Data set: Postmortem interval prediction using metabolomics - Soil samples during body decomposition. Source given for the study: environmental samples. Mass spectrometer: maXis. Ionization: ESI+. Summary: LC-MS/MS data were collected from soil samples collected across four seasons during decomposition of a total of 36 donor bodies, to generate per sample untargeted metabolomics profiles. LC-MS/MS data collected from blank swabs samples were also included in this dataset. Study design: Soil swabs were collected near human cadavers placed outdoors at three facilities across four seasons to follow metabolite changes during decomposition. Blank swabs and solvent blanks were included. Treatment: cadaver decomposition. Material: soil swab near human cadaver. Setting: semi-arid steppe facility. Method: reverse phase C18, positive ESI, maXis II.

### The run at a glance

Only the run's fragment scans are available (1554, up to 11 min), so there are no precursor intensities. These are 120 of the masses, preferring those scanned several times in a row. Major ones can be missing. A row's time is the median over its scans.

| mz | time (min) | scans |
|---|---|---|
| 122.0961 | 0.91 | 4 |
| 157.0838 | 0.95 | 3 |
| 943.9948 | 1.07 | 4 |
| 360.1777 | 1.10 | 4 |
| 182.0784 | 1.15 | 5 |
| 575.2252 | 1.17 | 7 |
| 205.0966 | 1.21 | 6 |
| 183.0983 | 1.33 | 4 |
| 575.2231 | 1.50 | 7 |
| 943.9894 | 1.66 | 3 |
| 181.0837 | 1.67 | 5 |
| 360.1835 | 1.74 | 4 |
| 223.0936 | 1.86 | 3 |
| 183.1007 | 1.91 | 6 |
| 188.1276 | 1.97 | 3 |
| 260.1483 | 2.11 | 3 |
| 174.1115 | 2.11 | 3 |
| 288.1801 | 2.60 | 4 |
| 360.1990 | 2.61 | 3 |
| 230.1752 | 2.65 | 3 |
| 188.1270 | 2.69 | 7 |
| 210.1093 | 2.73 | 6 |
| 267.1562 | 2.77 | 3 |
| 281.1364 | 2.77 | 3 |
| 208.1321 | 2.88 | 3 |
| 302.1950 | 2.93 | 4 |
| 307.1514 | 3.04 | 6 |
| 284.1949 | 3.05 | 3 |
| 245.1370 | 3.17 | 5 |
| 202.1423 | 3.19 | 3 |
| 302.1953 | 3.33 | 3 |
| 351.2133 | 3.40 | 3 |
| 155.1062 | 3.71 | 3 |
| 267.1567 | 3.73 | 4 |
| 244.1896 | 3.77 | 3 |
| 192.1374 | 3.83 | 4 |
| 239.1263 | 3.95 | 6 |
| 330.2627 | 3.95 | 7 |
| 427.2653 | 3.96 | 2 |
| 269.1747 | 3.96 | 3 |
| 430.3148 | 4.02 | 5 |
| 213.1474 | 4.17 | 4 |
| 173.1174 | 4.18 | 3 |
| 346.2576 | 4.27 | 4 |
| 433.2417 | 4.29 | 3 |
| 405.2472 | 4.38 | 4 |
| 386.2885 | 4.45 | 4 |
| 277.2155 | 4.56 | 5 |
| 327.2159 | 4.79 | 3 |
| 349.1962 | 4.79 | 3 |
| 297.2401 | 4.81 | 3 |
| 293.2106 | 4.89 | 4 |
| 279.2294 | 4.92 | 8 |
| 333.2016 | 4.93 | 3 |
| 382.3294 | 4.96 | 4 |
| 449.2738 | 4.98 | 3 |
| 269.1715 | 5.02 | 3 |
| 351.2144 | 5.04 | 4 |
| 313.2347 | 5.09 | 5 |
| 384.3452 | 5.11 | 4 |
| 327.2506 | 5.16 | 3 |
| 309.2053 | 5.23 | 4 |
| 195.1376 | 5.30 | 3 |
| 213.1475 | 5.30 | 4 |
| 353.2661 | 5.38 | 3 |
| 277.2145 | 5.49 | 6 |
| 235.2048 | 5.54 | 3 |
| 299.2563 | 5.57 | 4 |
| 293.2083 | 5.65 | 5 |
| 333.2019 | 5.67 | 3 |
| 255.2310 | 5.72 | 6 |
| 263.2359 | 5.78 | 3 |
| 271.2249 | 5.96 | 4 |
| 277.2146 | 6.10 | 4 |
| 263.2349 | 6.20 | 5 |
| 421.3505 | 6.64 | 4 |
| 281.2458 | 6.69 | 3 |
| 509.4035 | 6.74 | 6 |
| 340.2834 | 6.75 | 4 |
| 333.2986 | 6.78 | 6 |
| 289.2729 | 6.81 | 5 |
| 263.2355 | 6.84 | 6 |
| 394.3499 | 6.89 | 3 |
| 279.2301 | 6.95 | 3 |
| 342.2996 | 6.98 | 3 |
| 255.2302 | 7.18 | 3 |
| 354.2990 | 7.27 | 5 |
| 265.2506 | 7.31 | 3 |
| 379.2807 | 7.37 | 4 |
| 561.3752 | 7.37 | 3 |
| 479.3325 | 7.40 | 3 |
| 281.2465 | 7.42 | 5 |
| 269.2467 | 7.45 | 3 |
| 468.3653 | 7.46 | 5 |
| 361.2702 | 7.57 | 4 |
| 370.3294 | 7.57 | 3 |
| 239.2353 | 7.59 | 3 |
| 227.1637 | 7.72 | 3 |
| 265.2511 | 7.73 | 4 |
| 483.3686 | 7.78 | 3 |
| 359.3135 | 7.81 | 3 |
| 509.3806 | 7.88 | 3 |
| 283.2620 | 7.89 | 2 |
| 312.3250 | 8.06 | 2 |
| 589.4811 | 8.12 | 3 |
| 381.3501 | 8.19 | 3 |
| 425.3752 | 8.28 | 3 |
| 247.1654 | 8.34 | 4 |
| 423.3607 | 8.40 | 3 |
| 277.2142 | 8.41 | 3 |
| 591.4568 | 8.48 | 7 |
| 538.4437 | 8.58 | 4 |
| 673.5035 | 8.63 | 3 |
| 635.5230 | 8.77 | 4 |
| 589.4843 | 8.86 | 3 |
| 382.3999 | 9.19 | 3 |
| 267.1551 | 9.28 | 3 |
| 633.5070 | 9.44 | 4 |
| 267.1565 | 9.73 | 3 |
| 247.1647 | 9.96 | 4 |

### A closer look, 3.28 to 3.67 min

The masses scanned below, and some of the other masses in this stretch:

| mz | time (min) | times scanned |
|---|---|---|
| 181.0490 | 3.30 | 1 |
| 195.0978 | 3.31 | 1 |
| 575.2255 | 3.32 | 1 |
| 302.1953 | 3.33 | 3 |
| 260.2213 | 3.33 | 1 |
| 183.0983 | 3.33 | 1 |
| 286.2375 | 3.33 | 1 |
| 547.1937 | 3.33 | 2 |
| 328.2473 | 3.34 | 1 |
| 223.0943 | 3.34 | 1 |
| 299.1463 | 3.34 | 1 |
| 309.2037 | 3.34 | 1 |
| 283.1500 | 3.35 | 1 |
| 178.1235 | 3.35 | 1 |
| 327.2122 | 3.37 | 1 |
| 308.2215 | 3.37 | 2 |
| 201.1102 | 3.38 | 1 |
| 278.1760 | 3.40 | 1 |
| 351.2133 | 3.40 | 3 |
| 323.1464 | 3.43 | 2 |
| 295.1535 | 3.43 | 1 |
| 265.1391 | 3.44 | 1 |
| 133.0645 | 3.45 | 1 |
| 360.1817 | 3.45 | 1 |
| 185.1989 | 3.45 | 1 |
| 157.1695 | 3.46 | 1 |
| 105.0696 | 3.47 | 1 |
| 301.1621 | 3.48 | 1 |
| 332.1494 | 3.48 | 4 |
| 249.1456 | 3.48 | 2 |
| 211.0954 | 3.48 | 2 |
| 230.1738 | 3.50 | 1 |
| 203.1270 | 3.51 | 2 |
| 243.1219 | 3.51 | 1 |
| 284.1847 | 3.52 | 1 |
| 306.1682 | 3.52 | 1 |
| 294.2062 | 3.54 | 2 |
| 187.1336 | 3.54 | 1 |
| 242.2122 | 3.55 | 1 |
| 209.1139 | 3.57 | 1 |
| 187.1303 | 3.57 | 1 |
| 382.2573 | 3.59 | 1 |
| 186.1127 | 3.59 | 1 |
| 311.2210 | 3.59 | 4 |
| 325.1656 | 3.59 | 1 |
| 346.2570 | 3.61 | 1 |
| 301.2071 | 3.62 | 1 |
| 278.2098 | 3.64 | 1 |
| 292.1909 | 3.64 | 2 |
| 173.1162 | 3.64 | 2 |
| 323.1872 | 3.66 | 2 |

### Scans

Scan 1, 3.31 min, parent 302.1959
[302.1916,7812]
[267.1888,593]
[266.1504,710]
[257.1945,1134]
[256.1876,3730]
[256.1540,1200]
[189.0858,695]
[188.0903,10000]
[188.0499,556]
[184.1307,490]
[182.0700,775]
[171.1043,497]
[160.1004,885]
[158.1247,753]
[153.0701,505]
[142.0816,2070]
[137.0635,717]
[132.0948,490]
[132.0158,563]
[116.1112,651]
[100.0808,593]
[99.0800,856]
Mass differences fit C2H6O to 256.1540. Formula candidates: C15H28NO5+ 0.50. Top candidate: [M+H]+ of C15H27NO5. Under C15H28NO5+: assigned product ions: 256.1876 C14H26NO3+, 256.1540 C13H22NO4+, 188.0903 C8H14NO4+, 153.0701 C12H9+, 99.0800 C6H11O+.

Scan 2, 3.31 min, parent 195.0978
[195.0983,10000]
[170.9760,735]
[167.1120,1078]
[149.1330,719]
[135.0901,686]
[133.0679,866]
Ion formula probably C9H16NaO3+. Another ion of the same compound would help confirm this.

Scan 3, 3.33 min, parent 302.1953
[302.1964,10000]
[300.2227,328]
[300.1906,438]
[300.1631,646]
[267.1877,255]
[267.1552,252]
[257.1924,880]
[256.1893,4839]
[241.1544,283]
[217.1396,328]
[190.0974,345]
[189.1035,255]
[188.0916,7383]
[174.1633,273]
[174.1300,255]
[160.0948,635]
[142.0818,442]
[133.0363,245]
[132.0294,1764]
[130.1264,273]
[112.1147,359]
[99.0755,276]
Ion formula probably C15H28NO5+. (p = 0.72).
Fragment ions:
  132.0294: C4H6NO4+
  188.0916: C8H14NO4+
  256.1893: C14H26NO3+ loss of CH2O2
  302.1964: C15H28NO5+ (precursor)

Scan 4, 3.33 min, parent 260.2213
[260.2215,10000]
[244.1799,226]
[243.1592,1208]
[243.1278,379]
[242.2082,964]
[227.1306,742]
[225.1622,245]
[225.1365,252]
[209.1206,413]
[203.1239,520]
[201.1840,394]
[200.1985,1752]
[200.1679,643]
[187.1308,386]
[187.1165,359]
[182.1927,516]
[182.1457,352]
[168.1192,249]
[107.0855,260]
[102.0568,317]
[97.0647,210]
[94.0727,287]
Ion formula probably C14H30NO3+.

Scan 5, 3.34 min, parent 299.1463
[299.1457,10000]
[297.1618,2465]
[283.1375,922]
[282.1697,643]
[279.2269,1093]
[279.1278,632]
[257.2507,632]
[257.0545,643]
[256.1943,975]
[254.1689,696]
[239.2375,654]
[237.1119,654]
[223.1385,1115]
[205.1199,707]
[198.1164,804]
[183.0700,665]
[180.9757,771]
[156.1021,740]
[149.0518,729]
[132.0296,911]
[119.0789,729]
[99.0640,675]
Ion formula probably C15H23O6+. This spectrum alone may not be enough to confirm it.

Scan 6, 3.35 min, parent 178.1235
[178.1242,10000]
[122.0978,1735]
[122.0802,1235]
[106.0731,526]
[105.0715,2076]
[M+H]+ of C11H15NO, probably N-Phenethylpropionamide, CCC(=O)NCCc1ccccc1. (p = 0.83).
Fragment ions:
  105.0715: C8H9+ (piece *CCc1ccccc1)
  122.0978: C8H12N+ (piece *NCCc1ccccc1)
  178.1242: C11H16NO+ (precursor)
Ranked candidates for C11H15NO [M+H]+:
  0.83 N-Phenethylpropionamide, CCC(=O)NCCc1ccccc1
  0.17 not listed

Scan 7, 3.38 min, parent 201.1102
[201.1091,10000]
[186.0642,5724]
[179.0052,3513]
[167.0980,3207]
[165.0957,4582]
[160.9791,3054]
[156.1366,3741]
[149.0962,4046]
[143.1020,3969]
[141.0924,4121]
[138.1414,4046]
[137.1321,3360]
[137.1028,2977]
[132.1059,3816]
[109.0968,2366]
Ion formula probably C10H17O4+. A better scan would help confirm this.

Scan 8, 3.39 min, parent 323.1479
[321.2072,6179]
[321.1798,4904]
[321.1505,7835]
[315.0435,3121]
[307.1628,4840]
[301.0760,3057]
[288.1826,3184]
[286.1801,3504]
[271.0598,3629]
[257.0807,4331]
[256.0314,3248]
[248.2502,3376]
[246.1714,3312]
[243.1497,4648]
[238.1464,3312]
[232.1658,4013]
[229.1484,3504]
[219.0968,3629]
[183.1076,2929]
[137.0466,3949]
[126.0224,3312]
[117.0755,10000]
No confident match or formula.

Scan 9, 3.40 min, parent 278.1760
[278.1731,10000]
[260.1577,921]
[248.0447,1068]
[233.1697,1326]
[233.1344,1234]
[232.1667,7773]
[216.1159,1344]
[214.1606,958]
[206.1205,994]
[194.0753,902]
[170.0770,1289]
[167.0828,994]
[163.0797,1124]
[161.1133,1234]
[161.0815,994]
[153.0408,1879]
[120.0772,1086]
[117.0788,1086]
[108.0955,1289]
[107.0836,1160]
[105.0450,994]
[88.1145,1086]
Mass differences fit CH2O2 + H2O to 214.1606. Formula candidates: C16H24NO3+ 0.44.

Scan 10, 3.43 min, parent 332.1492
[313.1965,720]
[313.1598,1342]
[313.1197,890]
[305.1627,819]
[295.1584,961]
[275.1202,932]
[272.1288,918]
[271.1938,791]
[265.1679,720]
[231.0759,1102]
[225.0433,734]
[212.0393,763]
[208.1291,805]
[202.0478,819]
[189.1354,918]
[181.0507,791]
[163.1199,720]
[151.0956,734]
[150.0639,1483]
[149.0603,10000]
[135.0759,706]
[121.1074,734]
Ion formula probably C18H22NO5+. (p = 0.60).
Fragment ions:
  149.0603: C9H9O2+
  151.0956: C6H15O4+
  181.0507: C9H9O4+
  202.0478: C11H8NO3+
  272.1288: C16H18NO3+ loss of C2H4O2

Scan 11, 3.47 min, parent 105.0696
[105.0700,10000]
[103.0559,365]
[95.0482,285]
Composition C8H9+; not identified further. May be an in-source fragment.

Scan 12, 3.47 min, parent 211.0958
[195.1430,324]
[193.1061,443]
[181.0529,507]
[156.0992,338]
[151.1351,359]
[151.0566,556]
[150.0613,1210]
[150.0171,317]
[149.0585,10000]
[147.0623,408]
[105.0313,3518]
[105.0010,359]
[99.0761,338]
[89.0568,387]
[M+H]+ of C11H14O4, probably 2-(2-Hydroxyethoxy)ethyl benzoate, O=C(OCCOCCO)c1ccccc1. (p = 0.75). Class: Benzene and substituted derivatives. A better scan would help confirm this.
Fragment ions:
  149.0585: C9H9O2+ (piece *CCOC(=O)c1ccccc1)
Ranked candidates for C11H14O4 [M+H]+:
  0.75 2-(2-Hydroxyethoxy)ethyl benzoate, O=C(OCCOCCO)c1ccccc1
  0.25 not listed

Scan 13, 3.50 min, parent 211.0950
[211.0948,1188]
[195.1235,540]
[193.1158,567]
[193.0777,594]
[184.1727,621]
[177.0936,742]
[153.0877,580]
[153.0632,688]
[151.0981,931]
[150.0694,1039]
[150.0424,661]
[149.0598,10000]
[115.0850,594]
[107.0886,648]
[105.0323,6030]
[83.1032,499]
[M+H]+ of C11H14O4, probably 2-(2-Hydroxyethoxy)ethyl benzoate, O=C(OCCOCCO)c1ccccc1. (p = 0.76). Class: Benzene and substituted derivatives. A better scan would help confirm this.
Fragment ions:
  105.0323: C7H5O+ benzoyl
  149.0598: C9H9O2+ (piece *CCOC(=O)c1ccccc1)
  211.0948: C11H15O4+ (precursor)
Ranked candidates for C11H14O4 [M+H]+:
  0.76 2-(2-Hydroxyethoxy)ethyl benzoate, O=C(OCCOCCO)c1ccccc1
  0.24 not listed

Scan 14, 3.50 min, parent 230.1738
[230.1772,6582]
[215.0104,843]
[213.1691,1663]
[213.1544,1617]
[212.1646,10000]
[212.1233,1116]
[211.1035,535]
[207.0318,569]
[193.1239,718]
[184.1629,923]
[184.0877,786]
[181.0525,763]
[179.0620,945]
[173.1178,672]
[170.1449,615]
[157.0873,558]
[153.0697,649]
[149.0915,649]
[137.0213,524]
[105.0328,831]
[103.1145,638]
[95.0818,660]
Composition C12H24NO3+; not identified further. (p = 0.95).
Fragment ions:
  105.0328: C7H5O+
  157.0873: C8H13O3+ loss of C4H11N
  173.1178: C9H17O3+ loss of C3H7N
  212.1646: C12H22NO2+ loss of H2O
  230.1772: C12H24NO3+ (precursor)

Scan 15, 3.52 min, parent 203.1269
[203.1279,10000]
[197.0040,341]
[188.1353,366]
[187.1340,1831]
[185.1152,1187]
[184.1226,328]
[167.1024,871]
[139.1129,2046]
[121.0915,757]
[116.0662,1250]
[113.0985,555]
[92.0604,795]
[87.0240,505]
Ion formula probably C10H19O4+. A better scan would help confirm this.

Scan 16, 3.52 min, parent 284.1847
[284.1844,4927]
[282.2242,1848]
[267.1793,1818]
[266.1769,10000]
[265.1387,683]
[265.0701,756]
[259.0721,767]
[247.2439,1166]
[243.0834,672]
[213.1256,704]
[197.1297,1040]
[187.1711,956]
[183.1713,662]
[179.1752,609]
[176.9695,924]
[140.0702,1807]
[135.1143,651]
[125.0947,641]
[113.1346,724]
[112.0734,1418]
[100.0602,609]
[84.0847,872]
Ion formula probably C15H26NO4+. (p = 0.84).
Fragment ions:
  125.0947: C8H13O+
  140.0702: C7H10NO2+
  187.1711: C11H23O2+ loss of C4H3NO2
  213.1256: C15H17O+
  266.1769: C15H24NO3+ loss of H2O
  284.1844: C15H26NO4+ (precursor)

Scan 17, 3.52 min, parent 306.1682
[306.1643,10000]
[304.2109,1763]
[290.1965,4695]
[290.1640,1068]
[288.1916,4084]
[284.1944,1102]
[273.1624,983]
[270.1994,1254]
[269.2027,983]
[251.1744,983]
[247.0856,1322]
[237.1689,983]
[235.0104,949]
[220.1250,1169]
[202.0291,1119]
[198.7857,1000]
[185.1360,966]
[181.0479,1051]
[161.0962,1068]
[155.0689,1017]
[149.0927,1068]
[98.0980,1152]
Ion formula probably C15H25NNaO4+. Another ion of the same compound would help confirm this.

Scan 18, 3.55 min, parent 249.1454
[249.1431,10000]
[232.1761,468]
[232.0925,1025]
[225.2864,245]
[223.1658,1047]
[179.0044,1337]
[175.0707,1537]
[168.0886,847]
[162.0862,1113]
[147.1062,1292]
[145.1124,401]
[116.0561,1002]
Ion formula probably C13H22NaO3+. Another ion of the same compound would help confirm this.

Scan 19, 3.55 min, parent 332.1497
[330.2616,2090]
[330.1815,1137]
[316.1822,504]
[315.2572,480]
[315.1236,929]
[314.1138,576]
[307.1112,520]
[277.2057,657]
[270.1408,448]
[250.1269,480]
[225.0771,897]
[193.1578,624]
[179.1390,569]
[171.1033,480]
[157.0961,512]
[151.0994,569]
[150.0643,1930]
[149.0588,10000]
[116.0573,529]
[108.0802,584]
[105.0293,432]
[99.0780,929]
Ion formula probably C18H22NO5+. (p = 0.53).
Fragment ions:
  108.0802: C7H10N+
  149.0588: C9H9O2+
  171.1033: C9H15O3+
  225.0771: C11H13O5+
  315.1236: C18H19O5+ loss of NH3

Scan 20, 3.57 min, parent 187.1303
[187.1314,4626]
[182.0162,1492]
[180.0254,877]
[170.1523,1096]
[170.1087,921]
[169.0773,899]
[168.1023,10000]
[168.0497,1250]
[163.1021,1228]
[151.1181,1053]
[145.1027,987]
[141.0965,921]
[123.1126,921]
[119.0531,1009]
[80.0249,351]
Ion formula probably C10H19O3+. A better scan would help confirm this. Some main peaks are unassigned, so the spectrum may be mixed.

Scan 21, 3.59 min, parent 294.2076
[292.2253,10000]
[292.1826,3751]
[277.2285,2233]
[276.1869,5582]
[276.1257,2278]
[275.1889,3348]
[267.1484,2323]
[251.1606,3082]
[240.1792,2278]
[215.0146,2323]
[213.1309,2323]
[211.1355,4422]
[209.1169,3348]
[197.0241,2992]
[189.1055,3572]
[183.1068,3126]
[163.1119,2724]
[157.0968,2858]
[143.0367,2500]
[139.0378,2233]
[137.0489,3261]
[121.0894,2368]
Ion formula probably C17H28NO3+. A better scan would help confirm this.

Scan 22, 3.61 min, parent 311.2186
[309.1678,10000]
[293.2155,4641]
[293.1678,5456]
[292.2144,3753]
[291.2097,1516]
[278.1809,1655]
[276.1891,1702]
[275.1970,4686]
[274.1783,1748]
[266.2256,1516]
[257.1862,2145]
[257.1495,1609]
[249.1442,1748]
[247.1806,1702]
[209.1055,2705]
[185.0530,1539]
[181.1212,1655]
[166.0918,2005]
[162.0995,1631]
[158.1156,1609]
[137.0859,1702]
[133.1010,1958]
Ion formula probably C18H31O4+. A better scan would help confirm this. Some main peaks are unassigned, so the spectrum may be mixed.

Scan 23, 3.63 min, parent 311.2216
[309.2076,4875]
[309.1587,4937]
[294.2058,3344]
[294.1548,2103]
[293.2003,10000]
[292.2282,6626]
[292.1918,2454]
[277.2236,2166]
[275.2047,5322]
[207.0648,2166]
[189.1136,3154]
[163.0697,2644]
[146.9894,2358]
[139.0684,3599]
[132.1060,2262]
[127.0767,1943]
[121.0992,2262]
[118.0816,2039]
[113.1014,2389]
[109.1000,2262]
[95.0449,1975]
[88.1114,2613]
Ion formula probably C18H31O4+. A better scan would help confirm this.

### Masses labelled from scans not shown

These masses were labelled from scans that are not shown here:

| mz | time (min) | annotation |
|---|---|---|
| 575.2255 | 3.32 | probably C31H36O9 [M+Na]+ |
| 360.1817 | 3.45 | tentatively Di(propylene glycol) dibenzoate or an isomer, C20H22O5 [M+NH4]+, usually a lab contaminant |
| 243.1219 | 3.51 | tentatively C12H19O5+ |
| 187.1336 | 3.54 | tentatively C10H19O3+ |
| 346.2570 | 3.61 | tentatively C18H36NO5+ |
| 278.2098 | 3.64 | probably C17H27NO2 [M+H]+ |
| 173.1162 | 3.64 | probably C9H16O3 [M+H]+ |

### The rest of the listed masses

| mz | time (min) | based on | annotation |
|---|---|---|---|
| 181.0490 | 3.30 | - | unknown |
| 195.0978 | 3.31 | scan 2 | tentatively C9H16NaO3+ |
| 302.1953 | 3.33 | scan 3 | tentatively C15H28NO5+ |
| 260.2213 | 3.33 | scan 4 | tentatively C14H30NO3+ |
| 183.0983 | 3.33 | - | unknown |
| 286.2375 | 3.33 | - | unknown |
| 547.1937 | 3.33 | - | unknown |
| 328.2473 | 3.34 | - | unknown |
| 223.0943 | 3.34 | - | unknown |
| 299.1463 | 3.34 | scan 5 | tentatively C15H23O6+ |
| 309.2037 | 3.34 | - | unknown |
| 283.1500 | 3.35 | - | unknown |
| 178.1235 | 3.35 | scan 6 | likely N-Phenethylpropionamide, C11H15NO [M+H]+ |
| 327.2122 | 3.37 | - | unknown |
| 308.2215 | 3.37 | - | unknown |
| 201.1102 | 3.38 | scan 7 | tentatively C10H17O4+ |
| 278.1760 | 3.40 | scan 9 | unknown |
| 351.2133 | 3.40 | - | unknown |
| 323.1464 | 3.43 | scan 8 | unknown |
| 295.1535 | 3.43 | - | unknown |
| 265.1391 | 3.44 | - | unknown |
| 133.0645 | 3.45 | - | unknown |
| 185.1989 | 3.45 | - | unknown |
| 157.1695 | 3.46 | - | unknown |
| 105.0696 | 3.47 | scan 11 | probably C8H9+ |
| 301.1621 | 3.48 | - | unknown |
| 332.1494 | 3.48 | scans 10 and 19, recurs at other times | tentatively C18H22NO5+ (perhaps background, or a peak's tail) |
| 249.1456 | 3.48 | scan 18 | tentatively C13H22NaO3+ |
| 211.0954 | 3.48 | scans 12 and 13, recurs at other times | likely 2-(2-Hydroxyethoxy)ethyl benzoate, C11H14O4 [M+H]+, usually a lab contaminant (perhaps background, or a peak's tail) |
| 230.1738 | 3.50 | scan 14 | C12H24NO3+ |
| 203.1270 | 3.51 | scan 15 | tentatively C10H19O4+ |
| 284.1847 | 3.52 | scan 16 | tentatively C15H26NO4+ |
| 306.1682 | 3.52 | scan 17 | tentatively C15H25NNaO4+ |
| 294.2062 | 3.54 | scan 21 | tentatively C17H28NO3+ |
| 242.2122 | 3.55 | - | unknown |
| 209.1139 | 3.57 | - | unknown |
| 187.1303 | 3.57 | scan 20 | tentatively C10H19O3+ (the spectrum may be mixed) |
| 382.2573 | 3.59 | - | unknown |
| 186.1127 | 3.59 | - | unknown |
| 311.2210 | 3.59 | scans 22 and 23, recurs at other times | tentatively C18H31O4+ (the spectrum may be mixed) (perhaps background, or a peak's tail) |
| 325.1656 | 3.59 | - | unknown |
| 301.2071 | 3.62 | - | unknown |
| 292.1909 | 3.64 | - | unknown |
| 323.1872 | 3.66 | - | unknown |